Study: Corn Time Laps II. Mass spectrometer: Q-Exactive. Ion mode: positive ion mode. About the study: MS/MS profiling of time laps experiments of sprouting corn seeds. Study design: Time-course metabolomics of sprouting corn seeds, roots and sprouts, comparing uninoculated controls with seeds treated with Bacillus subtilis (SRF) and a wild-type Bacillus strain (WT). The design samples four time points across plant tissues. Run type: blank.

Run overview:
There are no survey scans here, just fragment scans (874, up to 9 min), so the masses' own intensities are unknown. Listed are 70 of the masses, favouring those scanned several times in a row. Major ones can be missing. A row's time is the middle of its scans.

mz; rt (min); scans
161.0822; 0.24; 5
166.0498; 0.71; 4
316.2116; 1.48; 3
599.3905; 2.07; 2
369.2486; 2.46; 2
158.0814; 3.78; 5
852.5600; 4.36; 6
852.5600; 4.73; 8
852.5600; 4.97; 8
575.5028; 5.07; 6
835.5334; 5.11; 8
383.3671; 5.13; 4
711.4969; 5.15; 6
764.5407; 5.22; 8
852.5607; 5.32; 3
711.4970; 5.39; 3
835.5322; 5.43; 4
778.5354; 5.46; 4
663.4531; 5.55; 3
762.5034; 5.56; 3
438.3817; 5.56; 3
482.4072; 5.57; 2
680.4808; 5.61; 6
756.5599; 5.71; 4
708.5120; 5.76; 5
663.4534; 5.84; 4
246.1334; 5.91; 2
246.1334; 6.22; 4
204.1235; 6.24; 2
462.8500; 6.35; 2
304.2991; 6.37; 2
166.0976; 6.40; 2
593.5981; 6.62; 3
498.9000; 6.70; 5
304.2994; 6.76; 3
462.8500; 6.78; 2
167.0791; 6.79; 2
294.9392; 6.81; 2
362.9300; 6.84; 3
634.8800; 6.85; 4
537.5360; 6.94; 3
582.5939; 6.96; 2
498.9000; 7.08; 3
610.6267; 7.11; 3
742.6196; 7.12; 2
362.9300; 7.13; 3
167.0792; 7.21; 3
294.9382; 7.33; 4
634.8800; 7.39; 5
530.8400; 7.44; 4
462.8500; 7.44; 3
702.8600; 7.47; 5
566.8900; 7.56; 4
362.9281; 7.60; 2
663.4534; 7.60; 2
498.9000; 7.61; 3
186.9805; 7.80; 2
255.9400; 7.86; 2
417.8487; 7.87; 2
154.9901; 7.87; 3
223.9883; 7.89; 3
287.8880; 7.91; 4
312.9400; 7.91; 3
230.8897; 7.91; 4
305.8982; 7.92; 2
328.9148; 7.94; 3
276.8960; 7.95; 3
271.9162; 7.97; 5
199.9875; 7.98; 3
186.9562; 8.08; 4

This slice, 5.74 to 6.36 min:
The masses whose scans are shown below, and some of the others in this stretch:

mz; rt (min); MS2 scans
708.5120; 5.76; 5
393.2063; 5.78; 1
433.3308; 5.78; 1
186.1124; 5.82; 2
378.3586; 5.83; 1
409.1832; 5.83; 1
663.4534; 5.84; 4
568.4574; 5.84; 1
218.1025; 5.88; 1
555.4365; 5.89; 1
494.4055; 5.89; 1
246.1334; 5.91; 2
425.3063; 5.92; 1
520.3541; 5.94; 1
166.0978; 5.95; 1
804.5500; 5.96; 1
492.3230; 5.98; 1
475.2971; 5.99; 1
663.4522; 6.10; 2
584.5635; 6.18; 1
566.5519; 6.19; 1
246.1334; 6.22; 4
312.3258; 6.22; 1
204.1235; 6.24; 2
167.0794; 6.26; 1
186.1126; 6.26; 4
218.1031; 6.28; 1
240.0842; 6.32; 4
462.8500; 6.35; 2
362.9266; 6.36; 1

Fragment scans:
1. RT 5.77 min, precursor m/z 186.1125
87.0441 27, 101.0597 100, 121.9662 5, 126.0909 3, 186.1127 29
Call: Composition C9H16NO3+; not identified further. (p = 0.99).
Assigned peaks:
87.0441: C4H7O2+
101.0597: C5H9O2+
186.1127: C9H16NO3+ precursor

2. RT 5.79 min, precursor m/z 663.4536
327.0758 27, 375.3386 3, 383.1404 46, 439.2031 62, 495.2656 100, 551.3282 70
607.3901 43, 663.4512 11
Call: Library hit: Tris(2,4-di-tert-butylphenyl)phosphate; C42H63O4P; [M+H]+; CC(C)(C)c1ccc(OP(=O)(Oc2ccc(C(C)(C)C)cc2C(C)(C)C)Oc2ccc(C(C)(C)C)cc2C(C)(C)C)c(C(C)(C)C)c1.
Assigned peaks:
383.1404: C22H24O4P+
439.2031: C26H32O4P+
495.2656: C30H40O4P+
551.3282: C34H48O4P+
607.3901: C38H56O4P+
663.4512: C42H64O4P+ precursor

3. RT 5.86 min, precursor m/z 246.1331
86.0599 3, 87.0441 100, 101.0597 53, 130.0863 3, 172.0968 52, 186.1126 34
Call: Ion C11H20NO5+, likely [M+H]+ of C11H19NO5; structure open. (p = 0.90). Class: Carboxylic acids and derivatives.
Possible structures for C11H19NO5 [M+H]+ (probability):
CCC(=O)OCCN(CCOC(C)=O)C(C)=O (in silico) 14%
CCC(=O)N(CCOC(C)=O)CCOC(C)=O (in silico) 5%
not listed 81%
Assigned peaks:
87.0441: C4H7O2+
101.0597: C5H9O2+
172.0968: C8H14NO3+
186.1126: C9H16NO3+

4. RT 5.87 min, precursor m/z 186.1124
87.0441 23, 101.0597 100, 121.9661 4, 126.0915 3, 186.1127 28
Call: Composition C9H16NO3+; not identified further. (p = 0.99).
Assigned peaks:
87.0441: C4H7O2+
101.0597: C5H9O2+
186.1127: C9H16NO3+ precursor

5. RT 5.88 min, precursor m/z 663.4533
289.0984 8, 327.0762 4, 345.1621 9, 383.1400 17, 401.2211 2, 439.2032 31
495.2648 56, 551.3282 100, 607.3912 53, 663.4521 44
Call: Level 2: Tris(2,4-di-tert-butylphenyl)phosphate | C42H63O4P | [M+H]+ | O(c1ccc(C(C)(C)C)cc1C(C)(C)C)P(=O)(Oc1ccc(C(C)(C)C)cc1C(C)(C)C)Oc1ccc(C(C)(C)C)cc1C(C)(C)C.
Assigned peaks:
383.1400: C22H24O4P+
439.2032: C26H32O4P+
495.2648: C30H40O4P+
551.3282: C34H48O4P+
607.3912: C38H56O4P+
663.4521: C42H64O4P+ precursor

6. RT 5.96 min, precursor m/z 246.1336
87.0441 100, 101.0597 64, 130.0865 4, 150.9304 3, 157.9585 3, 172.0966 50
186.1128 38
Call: Ion C11H20NO5+, likely [M+H]+ of C11H19NO5; structure open. (p = 0.90). Class: Carboxylic acids and derivatives.
Possible structures for C11H19NO5 [M+H]+ (probability):
CCC(=O)OCCN(CCOC(C)=O)C(C)=O (in silico) 14%
CCC(=O)N(CCOC(C)=O)CCOC(C)=O (in silico) 5%
not listed 81%
Assigned peaks:
87.0441: C4H7O2+
101.0597: C5H9O2+
130.0865: C6H12NO2+
172.0966: C8H14NO3+
186.1128: C9H16NO3+

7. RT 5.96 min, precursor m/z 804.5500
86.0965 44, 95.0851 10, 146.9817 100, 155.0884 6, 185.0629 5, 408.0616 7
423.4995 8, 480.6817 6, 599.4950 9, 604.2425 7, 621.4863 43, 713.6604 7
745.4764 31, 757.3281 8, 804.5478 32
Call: Ion C44H80NNaO8P+, likely [M+Na]+ of C44H80NO8P; structure open. (p = 0.94).
Assigned peaks:
86.0965: C5H12N+
95.0851: C7H11+
146.9817: C2H5NaO4P+
745.4764: C41H71NaO8P+
804.5478: C44H80NNaO8P+ precursor

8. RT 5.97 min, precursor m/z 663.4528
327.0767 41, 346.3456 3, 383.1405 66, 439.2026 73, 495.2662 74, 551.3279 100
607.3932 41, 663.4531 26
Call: C42H63O4P, [M+H]+: Tris(2,4-di-tert-butylphenyl)phosphate or an isomer (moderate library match). CC(C)(C)c1ccc(OP(=O)(Oc2ccc(C(C)(C)C)cc2C(C)(C)C)Oc2ccc(C(C)(C)C)cc2C(C)(C)C)c(C(C)(C)C)c1.
Assigned peaks:
383.1405: C22H24O4P+
439.2026: C26H32O4P+
495.2662: C30H40O4P+
551.3279: C34H48O4P+
607.3932: C38H56O4P+
663.4531: C42H64O4P+ precursor

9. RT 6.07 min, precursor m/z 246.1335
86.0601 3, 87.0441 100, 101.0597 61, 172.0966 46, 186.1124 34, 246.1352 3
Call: Ion C11H20NO5+, likely [M+H]+ of C11H19NO5; structure open. (p = 0.91). Class: Carboxylic acids and derivatives.
Possible structures for C11H19NO5 [M+H]+ (probability):
CCC(=O)OCCN(CCOC(C)=O)C(C)=O (in silico) 14%
CCC(=O)N(CCOC(C)=O)CCOC(C)=O (in silico) 5%
not listed 81%
Assigned peaks:
87.0441: C4H7O2+
101.0597: C5H9O2+
172.0966: C8H14NO3+
186.1124: C9H16NO3+
246.1352: C11H20NO5+ precursor

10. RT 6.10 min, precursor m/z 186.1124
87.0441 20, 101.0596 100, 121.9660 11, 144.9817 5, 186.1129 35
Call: Composition C9H16NO3+; not identified further. (p = 0.99).
Assigned peaks:
87.0441: C4H7O2+
101.0596: C5H9O2+
186.1129: C9H16NO3+ precursor

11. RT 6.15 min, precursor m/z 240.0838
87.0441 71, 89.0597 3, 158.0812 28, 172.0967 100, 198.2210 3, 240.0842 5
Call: Ion C9H15NNaO5+, likely [M+Na]+ of C9H15NO5; structure open. (p = 0.91). Class: Carboxylic acids and derivatives. This ion alone may not settle the call.
Assigned peaks:
87.0441: C4H7O2+
158.0812: C7H12NO3+
172.0967: C8H14NO3+
240.0842: C9H15NNaO5+ precursor

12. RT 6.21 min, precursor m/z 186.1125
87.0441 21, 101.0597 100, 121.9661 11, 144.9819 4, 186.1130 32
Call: Composition C9H16NO3+; not identified further. (p = 0.99).
Assigned peaks:
87.0441: C4H7O2+
101.0597: C5H9O2+
186.1130: C9H16NO3+ precursor

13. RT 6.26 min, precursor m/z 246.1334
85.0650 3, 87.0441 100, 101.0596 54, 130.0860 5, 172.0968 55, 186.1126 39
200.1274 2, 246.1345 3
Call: Ion C11H20NO5+, likely [M+H]+ of C11H19NO5; structure open. (p = 0.90). Class: Carboxylic acids and derivatives.
Possible structures for C11H19NO5 [M+H]+ (probability):
CCC(=O)OCCN(CCOC(C)=O)C(C)=O (in silico) 14%
CCC(=O)N(CCOC(C)=O)CCOC(C)=O (in silico) 5%
not listed 81%
Assigned peaks:
87.0441: C4H7O2+
101.0596: C5H9O2+
130.0860: C6H12NO2+
172.0968: C8H14NO3+
186.1126: C9H16NO3+
246.1345: C11H20NO5+ precursor

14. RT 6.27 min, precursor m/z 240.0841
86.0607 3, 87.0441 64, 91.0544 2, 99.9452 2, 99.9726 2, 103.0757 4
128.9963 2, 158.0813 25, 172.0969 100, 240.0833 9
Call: Ion C9H15NNaO5+, likely [M+Na]+ of C9H15NO5; structure open. (p = 0.92). Class: Carboxylic acids and derivatives. This ion alone may not settle the call.
Assigned peaks:
87.0441: C4H7O2+
103.0757: C5H11O2+
158.0813: C7H12NO3+
172.0969: C8H14NO3+
240.0833: C9H15NNaO5+ precursor

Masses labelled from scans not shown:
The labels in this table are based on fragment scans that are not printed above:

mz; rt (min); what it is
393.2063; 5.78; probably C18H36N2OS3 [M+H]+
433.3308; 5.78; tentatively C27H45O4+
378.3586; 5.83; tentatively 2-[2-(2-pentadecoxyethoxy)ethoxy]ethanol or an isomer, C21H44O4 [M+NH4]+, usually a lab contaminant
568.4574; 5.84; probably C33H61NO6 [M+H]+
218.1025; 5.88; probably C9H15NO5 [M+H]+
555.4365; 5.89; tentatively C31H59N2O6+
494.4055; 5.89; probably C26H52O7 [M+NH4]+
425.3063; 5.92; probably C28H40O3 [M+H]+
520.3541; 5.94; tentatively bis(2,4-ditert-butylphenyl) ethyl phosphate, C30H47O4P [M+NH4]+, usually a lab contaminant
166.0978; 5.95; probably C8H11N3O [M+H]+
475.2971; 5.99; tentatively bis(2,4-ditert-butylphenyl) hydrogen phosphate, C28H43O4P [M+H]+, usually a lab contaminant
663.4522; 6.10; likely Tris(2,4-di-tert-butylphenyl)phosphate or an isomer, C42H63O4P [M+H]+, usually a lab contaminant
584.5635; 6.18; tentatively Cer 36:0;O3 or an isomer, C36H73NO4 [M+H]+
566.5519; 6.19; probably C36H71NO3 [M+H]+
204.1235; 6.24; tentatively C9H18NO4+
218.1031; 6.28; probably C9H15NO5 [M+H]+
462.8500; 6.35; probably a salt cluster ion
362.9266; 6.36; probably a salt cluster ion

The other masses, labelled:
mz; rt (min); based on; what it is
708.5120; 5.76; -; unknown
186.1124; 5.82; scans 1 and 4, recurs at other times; C9H16NO3+ (perhaps background, or a peak's tail)
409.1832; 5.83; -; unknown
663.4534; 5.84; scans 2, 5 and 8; putatively Tris(2,4-di-tert-butylphenyl)phosphate, C42H63O4P [M+H]+, usually a lab contaminant
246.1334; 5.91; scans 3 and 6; probably C11H19NO5 [M+H]+
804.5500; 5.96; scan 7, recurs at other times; probably C44H80NO8P [M+Na]+ (perhaps background, or a peak's tail)
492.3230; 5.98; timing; probably [M+NH4]+ of the molecule that gives 475.2971 (C28H43O4P), usually a lab contaminant
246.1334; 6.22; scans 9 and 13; probably C11H19NO5 [M+H]+
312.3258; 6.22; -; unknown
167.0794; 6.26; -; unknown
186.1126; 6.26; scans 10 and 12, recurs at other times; C9H16NO3+ (perhaps background, or a peak's tail)
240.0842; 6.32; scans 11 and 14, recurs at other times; probably C9H15NO5 [M+Na]+ (perhaps background, or a peak's tail)

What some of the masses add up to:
- At 5.99 min, 2 masses probably come from one molecule, tentatively bis(2,4-ditert-butylphenyl) hydrogen phosphate (C28H43O4P), usually a lab contaminant: 475.2971 [M+H]+ and 492.3230 [M+NH4]+.